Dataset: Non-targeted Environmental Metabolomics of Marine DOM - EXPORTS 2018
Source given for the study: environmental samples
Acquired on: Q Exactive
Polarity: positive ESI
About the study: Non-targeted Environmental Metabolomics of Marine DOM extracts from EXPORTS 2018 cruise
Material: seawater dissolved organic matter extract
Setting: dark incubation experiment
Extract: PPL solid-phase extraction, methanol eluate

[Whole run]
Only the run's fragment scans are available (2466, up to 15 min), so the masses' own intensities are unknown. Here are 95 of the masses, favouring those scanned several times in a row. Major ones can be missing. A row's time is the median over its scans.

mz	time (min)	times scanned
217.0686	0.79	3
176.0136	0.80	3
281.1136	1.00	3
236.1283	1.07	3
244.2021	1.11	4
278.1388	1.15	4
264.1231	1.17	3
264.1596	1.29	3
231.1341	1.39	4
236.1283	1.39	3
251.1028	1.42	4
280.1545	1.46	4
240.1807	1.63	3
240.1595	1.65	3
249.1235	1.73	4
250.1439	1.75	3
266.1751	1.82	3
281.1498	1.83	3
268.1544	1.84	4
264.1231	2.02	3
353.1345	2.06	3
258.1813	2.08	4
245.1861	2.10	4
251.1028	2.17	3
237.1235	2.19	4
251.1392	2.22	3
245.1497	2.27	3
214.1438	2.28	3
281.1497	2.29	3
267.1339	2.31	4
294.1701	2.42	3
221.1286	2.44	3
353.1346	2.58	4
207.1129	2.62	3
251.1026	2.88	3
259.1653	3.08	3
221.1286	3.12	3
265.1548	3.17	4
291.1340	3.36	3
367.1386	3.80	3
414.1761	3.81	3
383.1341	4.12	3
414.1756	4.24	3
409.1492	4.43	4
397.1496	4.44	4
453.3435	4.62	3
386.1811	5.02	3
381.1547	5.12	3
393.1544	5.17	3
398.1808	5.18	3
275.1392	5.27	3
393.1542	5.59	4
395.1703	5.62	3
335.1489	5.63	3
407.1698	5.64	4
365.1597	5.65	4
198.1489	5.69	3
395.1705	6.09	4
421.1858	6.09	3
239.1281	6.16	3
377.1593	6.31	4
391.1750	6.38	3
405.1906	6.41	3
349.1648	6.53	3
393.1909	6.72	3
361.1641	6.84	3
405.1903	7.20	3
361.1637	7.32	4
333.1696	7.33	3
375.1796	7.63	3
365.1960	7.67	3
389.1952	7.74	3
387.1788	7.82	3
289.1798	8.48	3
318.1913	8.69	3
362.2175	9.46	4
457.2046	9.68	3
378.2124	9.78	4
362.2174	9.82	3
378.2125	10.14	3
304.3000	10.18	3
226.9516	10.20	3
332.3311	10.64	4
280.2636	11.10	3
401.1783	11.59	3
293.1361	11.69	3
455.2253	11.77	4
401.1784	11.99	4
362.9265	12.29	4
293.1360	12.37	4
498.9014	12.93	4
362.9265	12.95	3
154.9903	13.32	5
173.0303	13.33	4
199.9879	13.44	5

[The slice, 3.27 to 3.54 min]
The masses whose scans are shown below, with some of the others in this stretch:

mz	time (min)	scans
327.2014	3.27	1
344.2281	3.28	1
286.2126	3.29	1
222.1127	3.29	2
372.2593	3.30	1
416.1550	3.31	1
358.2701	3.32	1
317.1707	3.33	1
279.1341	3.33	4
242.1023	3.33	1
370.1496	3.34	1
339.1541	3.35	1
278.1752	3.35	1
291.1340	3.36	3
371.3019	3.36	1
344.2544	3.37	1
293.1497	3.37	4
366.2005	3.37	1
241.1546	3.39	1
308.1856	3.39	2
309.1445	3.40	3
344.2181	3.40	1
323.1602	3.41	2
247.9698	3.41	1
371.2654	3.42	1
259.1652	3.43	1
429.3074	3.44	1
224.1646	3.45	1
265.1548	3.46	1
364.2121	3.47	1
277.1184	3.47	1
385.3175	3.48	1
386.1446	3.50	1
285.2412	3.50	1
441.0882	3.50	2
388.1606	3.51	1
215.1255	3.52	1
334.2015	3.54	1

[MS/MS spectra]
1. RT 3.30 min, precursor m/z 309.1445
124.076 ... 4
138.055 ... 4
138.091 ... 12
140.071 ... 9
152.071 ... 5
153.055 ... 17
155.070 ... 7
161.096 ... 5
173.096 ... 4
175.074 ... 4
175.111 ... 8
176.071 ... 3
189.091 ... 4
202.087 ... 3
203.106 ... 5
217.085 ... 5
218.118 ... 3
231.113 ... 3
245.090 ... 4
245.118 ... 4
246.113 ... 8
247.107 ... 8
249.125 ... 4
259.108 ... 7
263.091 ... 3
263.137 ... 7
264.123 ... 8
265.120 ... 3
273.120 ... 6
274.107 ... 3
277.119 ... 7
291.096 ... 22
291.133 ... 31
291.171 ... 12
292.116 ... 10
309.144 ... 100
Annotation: Composition C15H21N2O5+; not identified further. Confidence 0.99.
Assigned peaks:
m/z 124.076 C7H10NO+
m/z 138.055 C7H8NO2+
m/z 138.091 C8H12NO+
m/z 140.071 C7H10NO2+
m/z 152.071 C8H10NO2+
m/z 153.055 C8H9O3+
m/z 155.070 C8H11O3+
m/z 161.096 C11H13O+
m/z 173.096 C12H13O+
m/z 175.111 C12H15O+
m/z 176.071 C10H10NO2+
m/z 189.091 C12H13O2+
m/z 202.087 C12H12NO2+
m/z 218.118 C13H16NO2+ (C2H5NO3 lost)
m/z 231.113 C13H15N2O2+ (C2H6O3 lost)
m/z 246.113 C14H16NO3+ (CH5NO2 lost)
m/z 247.107 C13H15N2O3+ (C2H6O2 lost)
m/z 259.108 C14H15N2O3+
m/z 263.091 C14H15O5+ (CH6N2 lost)
m/z 264.123 C14H18NO4+ (CH3NO lost)
m/z 274.107 C15H16NO4+ (H2O + NH3 lost)
m/z 277.119 C14H17N2O4+ (CH4O lost)
m/z 291.133 C15H19N2O4+ (H2O lost)
m/z 309.144 precursor

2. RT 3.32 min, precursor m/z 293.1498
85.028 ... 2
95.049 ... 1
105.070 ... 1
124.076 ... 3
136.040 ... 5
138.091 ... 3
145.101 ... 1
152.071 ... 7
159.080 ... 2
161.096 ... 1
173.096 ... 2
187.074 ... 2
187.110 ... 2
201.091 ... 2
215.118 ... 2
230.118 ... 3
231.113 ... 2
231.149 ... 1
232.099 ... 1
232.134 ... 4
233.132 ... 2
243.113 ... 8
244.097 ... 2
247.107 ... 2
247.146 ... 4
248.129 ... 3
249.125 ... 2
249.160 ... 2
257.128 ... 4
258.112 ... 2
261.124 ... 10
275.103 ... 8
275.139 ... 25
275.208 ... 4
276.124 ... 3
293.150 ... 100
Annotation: Composition C15H21N2O4+; not identified further. Confidence 0.97.
Assigned peaks:
m/z 85.028 C4H5O2+
m/z 95.049 C6H7O+
m/z 105.070 C8H9+
m/z 124.076 C7H10NO+
m/z 136.040 C7H6NO2+
m/z 138.091 C8H12NO+
m/z 145.101 C11H13+
m/z 152.071 C8H10NO2+
m/z 159.080 C11H11O+
m/z 161.096 C11H13O+
m/z 173.096 C12H13O+
m/z 187.074 C12H11O2+
m/z 201.091 C13H13O2+ (C2H8N2O2 lost)
m/z 215.118 C13H15N2O+ (C2H6O3 lost)
m/z 230.118 C14H16NO2+ (CH5NO2 lost)
m/z 231.113 C13H15N2O2+ (C2H6O2 lost)
m/z 231.149 C14H19N2O+ (CH2O3 lost)
m/z 232.134 C14H18NO2+ (CH3NO2 lost)
m/z 243.113 C14H15N2O2+
m/z 244.097 C14H14NO3+
m/z 248.129 C14H18NO3+ (CH3NO lost)
m/z 249.160 C14H21N2O2+ (CO2 lost)
m/z 257.128 C15H17N2O2+ (2 H2O lost)
m/z 258.112 C15H16NO3+ (H2O + NH3 lost)
m/z 261.124 C14H17N2O3+ (CH4O lost)
m/z 275.139 C15H19N2O3+ (H2O lost)
m/z 276.124 C15H18NO4+ (NH3 lost)
m/z 293.150 precursor

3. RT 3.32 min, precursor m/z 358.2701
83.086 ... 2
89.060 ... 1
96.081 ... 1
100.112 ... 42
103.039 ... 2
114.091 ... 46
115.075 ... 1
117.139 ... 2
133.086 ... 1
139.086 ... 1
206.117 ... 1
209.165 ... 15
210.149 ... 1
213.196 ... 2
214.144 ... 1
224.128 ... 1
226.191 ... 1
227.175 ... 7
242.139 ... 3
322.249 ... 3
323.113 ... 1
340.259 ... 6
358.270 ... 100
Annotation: C18H36N3O4+; most likely C18H35N3O4 as [M+H]+. No structure assigned. Confidence 0.97.
Assigned peaks:
m/z 100.112 C6H14N+
m/z 103.039 C4H7O3+
m/z 114.091 C6H12NO+
m/z 117.139 C6H17N2+
m/z 209.165 C12H21N2O+
m/z 213.196 C12H25N2O+
m/z 227.175 C12H23N2O2+
m/z 242.139 C12H20NO4+
m/z 322.249 C18H32N3O2+ (2 H2O lost)
m/z 340.259 C18H34N3O3+ (H2O lost)
m/z 358.270 precursor
Structure candidates for C18H35N3O4 [M+H]+, most likely first:
6-[6-(6-aminohexanoylamino)hexanoylamino]hexanoic acid, NCCCCCC(=O)NCCCCCC(=O)NCCCCCC(=O)O, p=6%
NCCCCCCNC(=O)CCCCC(=O)NCCCCCC(=O)O (in silico), p=5%
other, p=89%

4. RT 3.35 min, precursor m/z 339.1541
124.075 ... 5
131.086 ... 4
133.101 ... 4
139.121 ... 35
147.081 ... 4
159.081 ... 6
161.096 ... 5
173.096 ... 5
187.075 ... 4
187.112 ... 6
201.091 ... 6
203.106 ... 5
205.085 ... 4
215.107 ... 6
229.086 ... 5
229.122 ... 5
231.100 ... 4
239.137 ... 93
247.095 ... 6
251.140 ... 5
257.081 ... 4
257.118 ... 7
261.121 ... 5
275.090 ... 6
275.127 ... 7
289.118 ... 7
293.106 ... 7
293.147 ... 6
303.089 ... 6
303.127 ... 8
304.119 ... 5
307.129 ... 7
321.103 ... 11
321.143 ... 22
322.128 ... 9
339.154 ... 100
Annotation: Tentatively O=C(O)CCC(=O)NCCCCCCNC(=O)CCC(=O)O (C14H24N2O6, [M+Na]+). Confidence 0.67.
Assigned peaks:
m/z 124.075 C7H10NO+
m/z 131.086 C10H11+
m/z 133.101 C10H13+
m/z 139.121 C6H16N2Na+
m/z 147.081 C10H11O+
m/z 159.081 C11H11O+
m/z 161.096 C11H13O+
m/z 173.096 C12H13O+
m/z 187.075 C12H11O2+
m/z 187.112 C13H15O+
m/z 201.091 C13H13O2+
m/z 203.106 C13H15O2+
m/z 205.085 C10H14NaO3+
m/z 231.100 C12H16NaO3+
m/z 239.137 C10H20N2NaO3+
m/z 247.095 C12H16NaO4+ (C2H8N2O2 lost)
m/z 261.121 C12H18N2NaO3+ (C2H6O3 lost)
m/z 293.147 C13H22N2NaO4+ (CH2O2 lost)
m/z 321.143 C14H22N2NaO5+ (H2O lost)
m/z 339.154 precursor
Structure candidates for C14H24N2O6 [M+Na]+, most likely first:
O=C(O)CCC(=O)NCCCCCCNC(=O)CCC(=O)O, p=67%
other, p=33%

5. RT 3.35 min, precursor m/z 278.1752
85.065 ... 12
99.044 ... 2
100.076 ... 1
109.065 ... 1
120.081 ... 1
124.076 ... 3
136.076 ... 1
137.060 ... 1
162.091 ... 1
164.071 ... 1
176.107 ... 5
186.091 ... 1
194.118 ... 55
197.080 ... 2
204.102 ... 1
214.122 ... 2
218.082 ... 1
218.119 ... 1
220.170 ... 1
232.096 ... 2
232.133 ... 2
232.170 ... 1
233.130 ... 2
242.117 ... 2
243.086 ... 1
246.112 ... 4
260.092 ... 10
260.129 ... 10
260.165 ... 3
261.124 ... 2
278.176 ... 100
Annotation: Composition C16H24NO3+; not identified further. Confidence 0.91.
Assigned peaks:
m/z 85.065 C5H9O+
m/z 124.076 C7H10NO+
m/z 176.107 C11H14NO+
m/z 194.118 C11H16NO2+ (C5H8O lost)
m/z 214.122 C14H16NO+
m/z 232.133 C14H18NO2+ (C2H6O lost)
m/z 260.165 C16H22NO2+ (H2O lost)
m/z 278.176 precursor

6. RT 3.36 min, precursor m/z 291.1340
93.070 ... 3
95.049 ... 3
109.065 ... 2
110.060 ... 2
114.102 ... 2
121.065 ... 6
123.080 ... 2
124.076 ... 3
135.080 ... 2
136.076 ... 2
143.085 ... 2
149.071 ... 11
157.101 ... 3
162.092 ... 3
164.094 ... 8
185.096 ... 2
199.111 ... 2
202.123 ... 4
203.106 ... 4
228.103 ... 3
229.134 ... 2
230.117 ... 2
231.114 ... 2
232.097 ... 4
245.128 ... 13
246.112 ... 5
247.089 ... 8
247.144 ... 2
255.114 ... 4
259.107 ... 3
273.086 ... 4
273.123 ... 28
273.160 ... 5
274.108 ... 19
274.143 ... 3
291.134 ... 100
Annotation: Composition C15H19N2O4+; not identified further. Confidence 0.99.
Assigned peaks:
m/z 93.070 C7H9+
m/z 95.049 C6H7O+
m/z 109.065 C7H9O+
m/z 110.060 C6H8NO+
m/z 121.065 C8H9O+
m/z 124.076 C7H10NO+
m/z 135.080 C9H11O+
m/z 136.076 C8H10NO+
m/z 143.085 C11H11+
m/z 149.071 C8H9N2O+
m/z 157.101 C12H13+
m/z 162.092 C10H12NO+
m/z 164.094 C9H12N2O+•
m/z 185.096 C13H13O+
m/z 199.111 C14H15O+ (CH4N2O3 lost)
m/z 202.123 C13H16NO+ (C2H3NO3 lost)
m/z 228.103 C14H14NO2+ (CH5NO2 lost)
m/z 229.134 C14H17N2O+ (CH2O3 lost)
m/z 230.117 C14H16NO2+ (CH3NO2 lost)
m/z 231.114 C13H15N2O2+ (C2H4O2 lost)
m/z 232.097 C13H14NO3+ (C2H5NO lost)
m/z 245.128 C14H17N2O2+ (CH2O2 lost)
m/z 246.112 C14H16NO3+ (CH3NO lost)
m/z 247.144 C14H19N2O2+ (CO2 lost)
m/z 273.123 C15H17N2O3+ (H2O lost)
m/z 274.108 C15H16NO4+ (NH3 lost)
m/z 291.134 precursor

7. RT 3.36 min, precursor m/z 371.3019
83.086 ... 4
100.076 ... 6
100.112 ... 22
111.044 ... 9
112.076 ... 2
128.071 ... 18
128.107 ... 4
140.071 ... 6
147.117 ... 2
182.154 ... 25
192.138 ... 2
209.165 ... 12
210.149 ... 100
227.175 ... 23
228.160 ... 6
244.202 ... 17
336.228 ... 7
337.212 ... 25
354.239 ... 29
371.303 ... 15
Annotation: C19H39N4O3+; most likely C19H38N4O3 as [M+H]+. No structure assigned. A better scan would help confirm this. Confidence 0.88.
Assigned peaks:
m/z 100.076 C5H10NO+
m/z 100.112 C6H14N+
m/z 111.044 C6H7O2+
m/z 128.071 C6H10NO2+
m/z 140.071 C7H10NO2+
m/z 182.154 C11H20NO+
m/z 209.165 C12H21N2O+
m/z 210.149 C12H20NO2+
m/z 227.175 C12H23N2O2+
m/z 228.160 C12H22NO3+
m/z 244.202 C12H26N3O2+
m/z 371.303 precursor

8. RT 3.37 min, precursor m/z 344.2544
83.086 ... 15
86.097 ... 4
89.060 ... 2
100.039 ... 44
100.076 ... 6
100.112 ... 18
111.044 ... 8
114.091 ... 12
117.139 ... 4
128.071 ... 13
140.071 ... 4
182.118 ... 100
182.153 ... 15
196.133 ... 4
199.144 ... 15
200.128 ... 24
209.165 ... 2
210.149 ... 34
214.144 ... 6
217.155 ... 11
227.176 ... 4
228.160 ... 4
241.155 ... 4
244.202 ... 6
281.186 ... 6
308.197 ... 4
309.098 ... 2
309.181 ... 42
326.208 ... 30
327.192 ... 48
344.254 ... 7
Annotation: Tentative composition C17H34N3O4+. Confidence 0.72.
Assigned peaks:
m/z 83.086 C6H11+
m/z 100.039 C4H6NO2+
m/z 100.076 C5H10NO+
m/z 100.112 C6H14N+
m/z 111.044 C6H7O2+
m/z 114.091 C6H12NO+
m/z 117.139 C6H17N2+
m/z 128.071 C6H10NO2+
m/z 182.118 C10H16NO2+
m/z 182.153 C11H20NO+
m/z 199.144 C10H19N2O2+
m/z 200.128 C10H18NO3+
m/z 210.149 C12H20NO2+
m/z 214.144 C11H20NO3+
m/z 217.155 C10H21N2O3+
m/z 241.155 C12H21N2O3+
m/z 244.202 C12H26N3O2+
m/z 281.186 C15H25N2O3+
m/z 344.254 precursor

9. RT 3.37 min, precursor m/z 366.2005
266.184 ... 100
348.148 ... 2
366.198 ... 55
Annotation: C16H29N3NaO5+; most likely C16H29N3O5 as [M+Na]+. No structure assigned. Confidence 0.79.
Assigned peaks:
m/z 266.184 C12H25N3NaO2+
m/z 366.198 precursor

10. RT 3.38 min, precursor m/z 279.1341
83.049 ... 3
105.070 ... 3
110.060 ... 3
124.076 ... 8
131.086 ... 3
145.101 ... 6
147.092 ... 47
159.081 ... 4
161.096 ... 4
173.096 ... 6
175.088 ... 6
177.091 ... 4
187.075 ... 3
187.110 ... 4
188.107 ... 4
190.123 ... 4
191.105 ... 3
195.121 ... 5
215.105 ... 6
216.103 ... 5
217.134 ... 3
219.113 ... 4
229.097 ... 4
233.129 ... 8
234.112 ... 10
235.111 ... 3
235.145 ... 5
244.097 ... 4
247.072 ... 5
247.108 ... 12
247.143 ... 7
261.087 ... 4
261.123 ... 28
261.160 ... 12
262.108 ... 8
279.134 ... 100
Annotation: C14H19N2O4+; most likely C14H18N2O4 as [M+H]+. No structure assigned. Confidence 0.76.
Assigned peaks:
m/z 83.049 C5H7O+
m/z 105.070 C8H9+
m/z 110.060 C6H8NO+
m/z 124.076 C7H10NO+
m/z 131.086 C10H11+
m/z 145.101 C11H13+
m/z 147.092 C9H11N2+
m/z 159.081 C11H11O+
m/z 161.096 C11H13O+
m/z 173.096 C12H13O+
m/z 177.091 C11H13O2+
m/z 187.075 C12H11O2+ (C2H8N2O2 lost)
m/z 188.107 C12H14NO+ (C2H5NO3 lost)
m/z 190.123 C12H16NO+ (C2H3NO3 lost)
m/z 216.103 C13H14NO2+ (CH5NO2 lost)
m/z 217.134 C13H17N2O+ (CH2O3 lost)
m/z 219.113 C12H15N2O2+ (C2H4O2 lost)
m/z 229.097 C13H13N2O2+
m/z 233.129 C13H17N2O2+ (CH2O2 lost)
m/z 234.112 C13H16NO3+ (CH3NO lost)
m/z 244.097 C14H14NO3+ (H2O + NH3 lost)
m/z 247.108 C13H15N2O3+ (CH4O lost)
m/z 261.123 C14H17N2O3+ (H2O lost)
m/z 262.108 C14H16NO4+ (NH3 lost)
m/z 279.134 precursor

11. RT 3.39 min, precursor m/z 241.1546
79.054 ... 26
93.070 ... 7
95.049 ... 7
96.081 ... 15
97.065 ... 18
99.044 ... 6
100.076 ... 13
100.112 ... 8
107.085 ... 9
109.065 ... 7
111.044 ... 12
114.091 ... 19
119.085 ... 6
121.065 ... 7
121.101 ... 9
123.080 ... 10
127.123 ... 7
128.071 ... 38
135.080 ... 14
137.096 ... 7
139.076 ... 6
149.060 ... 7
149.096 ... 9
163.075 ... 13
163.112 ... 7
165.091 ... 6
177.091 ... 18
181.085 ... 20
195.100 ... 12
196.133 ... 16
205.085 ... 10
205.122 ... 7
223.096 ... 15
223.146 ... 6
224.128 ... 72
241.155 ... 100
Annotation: Composition C12H21N2O3+; not identified further. Confidence 0.99.
Assigned peaks:
m/z 79.054 C6H7+
m/z 93.070 C7H9+
m/z 95.049 C6H7O+
m/z 96.081 C6H10N+
m/z 97.065 C6H9O+
m/z 99.044 C5H7O2+
m/z 100.076 C5H10NO+
m/z 100.112 C6H14N+
m/z 107.085 C8H11+
m/z 109.065 C7H9O+
m/z 111.044 C6H7O2+
m/z 114.091 C6H12NO+
m/z 119.085 C9H11+
m/z 121.065 C8H9O+
m/z 121.101 C9H13+
m/z 127.123 C7H15N2+
m/z 128.071 C6H10NO2+
m/z 135.080 C9H11O+
m/z 137.096 C9H13O+
m/z 139.076 C8H11O2+
m/z 149.060 C9H9O2+
m/z 149.096 C10H13O+ (C2H8N2O2 lost)
m/z 163.075 C10H11O2+
m/z 163.112 C11H15O+ (CH6N2O2 lost)
m/z 165.091 C10H13O2+ (C2H8N2O lost)
m/z 177.091 C11H13O2+
m/z 181.085 C10H13O3+ (C2H8N2 lost)
m/z 196.133 C11H18NO2+ (CH3NO lost)
m/z 224.128 C12H18NO3+ (NH3 lost)
m/z 241.155 precursor

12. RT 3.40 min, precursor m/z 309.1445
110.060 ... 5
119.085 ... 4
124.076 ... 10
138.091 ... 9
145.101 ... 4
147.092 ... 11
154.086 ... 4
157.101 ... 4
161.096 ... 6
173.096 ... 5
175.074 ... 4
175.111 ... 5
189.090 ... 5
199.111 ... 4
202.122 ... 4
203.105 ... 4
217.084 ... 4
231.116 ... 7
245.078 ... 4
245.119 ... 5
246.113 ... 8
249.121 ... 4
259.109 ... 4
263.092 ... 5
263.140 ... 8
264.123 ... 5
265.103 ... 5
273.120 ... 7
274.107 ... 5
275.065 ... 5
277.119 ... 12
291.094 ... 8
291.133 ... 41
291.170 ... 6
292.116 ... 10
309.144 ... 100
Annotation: Tentative composition C15H21N2O5+.

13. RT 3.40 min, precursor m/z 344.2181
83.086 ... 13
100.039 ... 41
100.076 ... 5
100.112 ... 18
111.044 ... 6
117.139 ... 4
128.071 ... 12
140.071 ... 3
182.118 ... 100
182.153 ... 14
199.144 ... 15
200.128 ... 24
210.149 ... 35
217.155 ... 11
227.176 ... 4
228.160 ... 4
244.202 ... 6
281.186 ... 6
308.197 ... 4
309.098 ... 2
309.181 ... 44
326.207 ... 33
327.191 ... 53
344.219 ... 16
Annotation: Elutes with scan 9, and the two masses fit one molecule, C16H29N3O5, as [M+Na]+ there and [M+H]+ here. That would make the ion C16H30N3O5+.
Assigned peaks:
m/z 83.086 C6H11+
m/z 100.039 C4H6NO2+
m/z 100.076 C5H10NO+
m/z 100.112 C6H14N+
m/z 111.044 C6H7O2+
m/z 117.139 C6H17N2+
m/z 128.071 C6H10NO2+
m/z 182.118 C10H16NO2+
m/z 199.144 C10H19N2O2+
m/z 200.128 C10H18NO3+
m/z 210.149 C12H20NO2+
m/z 217.155 C10H21N2O3+
m/z 244.202 C12H26N3O2+
m/z 281.186 C15H25N2O3+ (CH5NO2 lost)
m/z 308.197 C16H26N3O3+ (2 H2O lost)
m/z 309.181 C16H25N2O4+ (H2O + NH3 lost)
m/z 326.207 C16H28N3O4+ (H2O lost)
m/z 327.191 C16H27N2O5+ (NH3 lost)
m/z 344.219 precursor

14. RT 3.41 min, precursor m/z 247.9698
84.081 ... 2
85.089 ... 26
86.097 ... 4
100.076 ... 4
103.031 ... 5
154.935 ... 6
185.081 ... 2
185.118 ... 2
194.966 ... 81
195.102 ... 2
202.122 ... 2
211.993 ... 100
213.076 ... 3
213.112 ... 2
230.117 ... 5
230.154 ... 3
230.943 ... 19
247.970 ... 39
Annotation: Formula candidates: C9H8Cl2NOS+, score 0.25. Neutral losses: NH3 to 230.943, HCl to 211.993.

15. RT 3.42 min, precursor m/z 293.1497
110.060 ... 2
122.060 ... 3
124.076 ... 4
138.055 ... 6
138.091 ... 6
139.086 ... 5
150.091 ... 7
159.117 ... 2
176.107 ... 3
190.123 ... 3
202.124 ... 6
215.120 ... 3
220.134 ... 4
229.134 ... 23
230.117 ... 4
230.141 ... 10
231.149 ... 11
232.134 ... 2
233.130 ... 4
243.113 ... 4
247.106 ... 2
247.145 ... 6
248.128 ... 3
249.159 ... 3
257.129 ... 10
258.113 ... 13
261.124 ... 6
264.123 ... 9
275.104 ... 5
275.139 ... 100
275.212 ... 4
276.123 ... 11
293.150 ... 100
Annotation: Composition C15H21N2O4+; not identified further. Confidence 1.00.
Assigned peaks:
m/z 138.055 C7H8NO2+
m/z 138.091 C8H12NO+
m/z 139.086 C7H11N2O+
m/z 150.091 C9H12NO+
m/z 220.134 C13H18NO2+ (C2H3NO2 lost)
m/z 229.134 C14H17N2O+ (CH2O2 + H2O lost)
m/z 230.117 C14H16NO2+ (CH5NO2 lost)
m/z 230.141 C14H18N2O+•
m/z 231.149 C14H19N2O+ (CH2O3 lost)
m/z 243.113 C14H15N2O2+
m/z 257.129 C15H17N2O2+ (2 H2O lost)
m/z 258.113 C15H16NO3+ (H2O + NH3 lost)
m/z 261.124 C14H17N2O3+ (CH4O lost)
m/z 264.123 C14H18NO4+ (CH3N lost)
m/z 275.139 C15H19N2O3+ (H2O lost)
m/z 276.123 C15H18NO4+ (NH3 lost)
m/z 293.150 precursor

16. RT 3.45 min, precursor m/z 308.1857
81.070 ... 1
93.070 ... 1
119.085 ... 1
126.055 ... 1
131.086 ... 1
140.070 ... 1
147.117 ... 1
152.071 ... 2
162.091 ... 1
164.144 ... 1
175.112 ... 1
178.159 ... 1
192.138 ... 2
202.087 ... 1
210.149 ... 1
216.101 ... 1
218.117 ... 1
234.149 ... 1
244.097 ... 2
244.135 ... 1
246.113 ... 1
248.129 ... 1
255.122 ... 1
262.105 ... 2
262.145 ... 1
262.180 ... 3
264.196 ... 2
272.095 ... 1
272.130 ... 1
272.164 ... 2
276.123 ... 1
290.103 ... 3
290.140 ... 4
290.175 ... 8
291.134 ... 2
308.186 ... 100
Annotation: Tentative composition C17H26NO4+. Confidence 0.56.
Assigned peaks:
m/z 81.070 C6H9+
m/z 93.070 C7H9+
m/z 119.085 C9H11+
m/z 126.055 C6H8NO2+
m/z 131.086 C10H11+
m/z 140.070 C7H10NO2+
m/z 147.117 C11H15+
m/z 152.071 C8H10NO2+
m/z 162.091 C10H12NO+
m/z 164.144 C11H18N+
m/z 175.112 C12H15O+
m/z 178.159 C12H20N+
m/z 192.138 C12H18NO+
m/z 210.149 C12H20NO2+ (C5H6O2 lost)
m/z 218.117 C13H16NO2+ (C4H10O2 lost)
m/z 234.149 C14H20NO2+ (C3H6O2 lost)
m/z 246.113 C14H16NO3+
m/z 248.129 C14H18NO3+ (C3H8O lost)
m/z 262.180 C16H24NO2+ (CH2O2 lost)
m/z 264.196 C16H26NO2+ (CO2 lost)
m/z 272.164 C17H22NO2+ (2 H2O lost)
m/z 290.175 C17H24NO3+ (H2O lost)
m/z 308.186 precursor

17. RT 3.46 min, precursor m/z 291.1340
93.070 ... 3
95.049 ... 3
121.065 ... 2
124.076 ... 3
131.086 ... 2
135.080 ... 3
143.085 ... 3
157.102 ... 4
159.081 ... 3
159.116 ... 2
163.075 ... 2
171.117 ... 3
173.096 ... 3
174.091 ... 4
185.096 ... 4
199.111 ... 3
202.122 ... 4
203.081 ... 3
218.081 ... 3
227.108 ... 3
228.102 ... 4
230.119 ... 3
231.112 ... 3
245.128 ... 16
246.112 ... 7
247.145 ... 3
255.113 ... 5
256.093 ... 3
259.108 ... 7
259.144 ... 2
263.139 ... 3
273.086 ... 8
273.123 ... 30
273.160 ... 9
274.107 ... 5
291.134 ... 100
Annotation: Composition C15H19N2O4+; not identified further. Confidence 0.99.
Assigned peaks:
m/z 93.070 C7H9+
m/z 95.049 C6H7O+
m/z 121.065 C8H9O+
m/z 124.076 C7H10NO+
m/z 131.086 C10H11+
m/z 135.080 C9H11O+
m/z 143.085 C11H11+
m/z 157.102 C12H13+
m/z 159.081 C11H11O+
m/z 159.116 C12H15+
m/z 163.075 C10H11O2+
m/z 171.117 C13H15+
m/z 173.096 C12H13O+
m/z 174.091 C11H12NO+
m/z 185.096 C13H13O+
m/z 199.111 C14H15O+ (CH4N2O3 lost)
m/z 202.122 C13H16NO+ (C2H3NO3 lost)
m/z 203.081 C11H11N2O2+ (C4H8O2 lost)
m/z 218.081 C12H12NO3+ (C3H7NO lost)
m/z 228.102 C14H14NO2+ (CH5NO2 lost)
m/z 231.112 C13H15N2O2+ (C2H4O2 lost)
m/z 245.128 C14H17N2O2+ (CH2O2 lost)
m/z 246.112 C14H16NO3+ (CH3NO lost)
m/z 247.145 C14H19N2O2+ (CO2 lost)
m/z 255.113 C15H15N2O2+ (2 H2O lost)
m/z 259.108 C14H15N2O3+ (CH4O lost)
m/z 263.139 C14H19N2O3+ (CO lost)
m/z 273.123 C15H17N2O3+ (H2O lost)
m/z 274.107 C15H16NO4+ (NH3 lost)
m/z 291.134 precursor

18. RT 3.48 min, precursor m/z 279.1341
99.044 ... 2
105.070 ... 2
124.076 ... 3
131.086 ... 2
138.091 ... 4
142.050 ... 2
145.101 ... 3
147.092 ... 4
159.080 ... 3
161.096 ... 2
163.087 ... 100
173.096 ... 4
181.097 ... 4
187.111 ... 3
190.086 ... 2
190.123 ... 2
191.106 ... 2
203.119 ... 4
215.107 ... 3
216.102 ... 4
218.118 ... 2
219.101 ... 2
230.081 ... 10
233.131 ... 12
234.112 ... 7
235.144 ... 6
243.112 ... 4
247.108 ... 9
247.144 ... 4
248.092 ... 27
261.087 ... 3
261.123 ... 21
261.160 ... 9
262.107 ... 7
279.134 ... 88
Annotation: Tentative composition C14H19N2O4+. Confidence 0.89.
Assigned peaks:
m/z 163.087 C9H11N2O+
m/z 181.097 C9H13N2O2+ (C5H6O2 lost)
m/z 216.102 C13H14NO2+ (CH5NO2 lost)
m/z 230.081 C13H12NO3+
m/z 234.112 C13H16NO3+ (CH3NO lost)
m/z 235.144 C13H19N2O2+ (CO2 lost)
m/z 243.112 C14H15N2O2+ (2 H2O lost)
m/z 247.108 C13H15N2O3+ (CH4O lost)
m/z 248.092 C13H14NO4+ (CH5N lost)
m/z 261.123 C14H17N2O3+ (H2O lost)
m/z 262.107 C14H16NO4+ (NH3 lost)
m/z 279.134 precursor

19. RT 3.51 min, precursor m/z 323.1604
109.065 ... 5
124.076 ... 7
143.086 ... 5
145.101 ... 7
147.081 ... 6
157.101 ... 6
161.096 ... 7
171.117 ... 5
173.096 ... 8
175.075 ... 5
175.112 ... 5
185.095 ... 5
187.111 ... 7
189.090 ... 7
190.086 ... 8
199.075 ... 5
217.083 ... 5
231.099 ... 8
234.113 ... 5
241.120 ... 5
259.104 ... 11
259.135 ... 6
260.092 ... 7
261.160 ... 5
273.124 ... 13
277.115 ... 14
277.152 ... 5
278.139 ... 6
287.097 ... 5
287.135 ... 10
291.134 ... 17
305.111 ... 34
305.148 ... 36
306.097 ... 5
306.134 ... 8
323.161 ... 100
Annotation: Tentative composition C16H23N2O5+. Confidence 0.81.
Assigned peaks:
m/z 109.065 C7H9O+
m/z 124.076 C7H10NO+
m/z 143.086 C11H11+
m/z 145.101 C11H13+
m/z 147.081 C10H11O+
m/z 157.101 C12H13+
m/z 161.096 C11H13O+
m/z 171.117 C13H15+
m/z 173.096 C12H13O+
m/z 175.075 C11H11O2+
m/z 175.112 C12H15O+
m/z 187.111 C13H15O+
m/z 189.090 C12H13O2+
m/z 190.086 C11H12NO2+
m/z 199.075 C13H11O2+
m/z 231.099 C9H15N2O5+ (C7H8 lost)
m/z 234.113 C13H16NO3+ (C3H7NO2 lost)
m/z 260.092 C14H14NO4+
m/z 261.160 C15H21N2O2+ (CH2O3 lost)
m/z 273.124 C15H17N2O3+
m/z 278.139 C15H20NO4+ (CH3NO lost)
m/z 291.134 C15H19N2O4+ (CH4O lost)
m/z 306.134 C16H20NO5+ (NH3 lost)
m/z 323.161 precursor

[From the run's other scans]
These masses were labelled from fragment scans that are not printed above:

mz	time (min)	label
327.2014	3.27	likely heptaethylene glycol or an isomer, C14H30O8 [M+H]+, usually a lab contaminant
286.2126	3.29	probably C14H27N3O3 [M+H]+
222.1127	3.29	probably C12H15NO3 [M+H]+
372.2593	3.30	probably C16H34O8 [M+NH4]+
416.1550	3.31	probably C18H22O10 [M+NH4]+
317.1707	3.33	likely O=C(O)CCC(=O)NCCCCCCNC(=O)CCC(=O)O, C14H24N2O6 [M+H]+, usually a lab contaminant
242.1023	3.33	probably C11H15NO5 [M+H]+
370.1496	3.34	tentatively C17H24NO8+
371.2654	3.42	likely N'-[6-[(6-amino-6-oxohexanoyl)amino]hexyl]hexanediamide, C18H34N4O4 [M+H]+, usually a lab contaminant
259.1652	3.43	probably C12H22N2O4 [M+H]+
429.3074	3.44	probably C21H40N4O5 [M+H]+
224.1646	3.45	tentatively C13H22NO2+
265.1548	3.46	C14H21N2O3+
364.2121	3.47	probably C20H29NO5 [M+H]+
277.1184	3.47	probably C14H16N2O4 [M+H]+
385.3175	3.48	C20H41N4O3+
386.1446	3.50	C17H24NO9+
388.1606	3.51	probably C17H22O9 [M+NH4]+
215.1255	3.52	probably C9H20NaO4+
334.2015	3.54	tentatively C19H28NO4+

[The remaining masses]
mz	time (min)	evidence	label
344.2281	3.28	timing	probably [M+NH4]+ of the molecule that gives 327.2014 (likely heptaethylene glycol or an isomer), usually a lab contaminant
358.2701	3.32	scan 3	probably C18H35N3O4 [M+H]+
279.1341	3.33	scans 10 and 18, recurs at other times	probably C14H18N2O4 [M+H]+ (perhaps background, or a peak's tail)
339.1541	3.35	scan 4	tentatively O=C(O)CCC(=O)NCCCCCCNC(=O)CCC(=O)O, C14H24N2O6 [M+Na]+, usually a lab contaminant
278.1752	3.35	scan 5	C16H24NO3+
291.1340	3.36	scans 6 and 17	C15H19N2O4+
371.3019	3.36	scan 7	probably C19H38N4O3 [M+H]+
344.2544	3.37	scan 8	tentatively C17H34N3O4+
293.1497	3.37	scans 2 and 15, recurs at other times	C15H21N2O4+ (perhaps background, or a peak's tail)
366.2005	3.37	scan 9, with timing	probably [M+Na]+ of the molecule that gives 344.2181 (C16H29N3O5)
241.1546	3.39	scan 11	C12H21N2O3+
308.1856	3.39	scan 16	tentatively C17H26NO4+
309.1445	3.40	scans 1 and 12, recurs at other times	C15H21N2O5+ (perhaps background, or a peak's tail)
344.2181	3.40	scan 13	probably C16H29N3O5 [M+H]+
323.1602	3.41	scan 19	tentatively C16H23N2O5+
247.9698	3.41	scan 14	unassigned
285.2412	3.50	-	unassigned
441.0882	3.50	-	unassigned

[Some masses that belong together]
- At 3.27 min, 2 masses probably come from one molecule, likely heptaethylene glycol or an isomer (C14H30O8), usually a lab contaminant: 327.2014 [M+H]+ and 344.2281 [M+NH4]+.
- At 3.40 min, 2 masses probably come from one molecule, C16H29N3O5: 344.2181 [M+H]+ and 366.2005 [M+Na]+.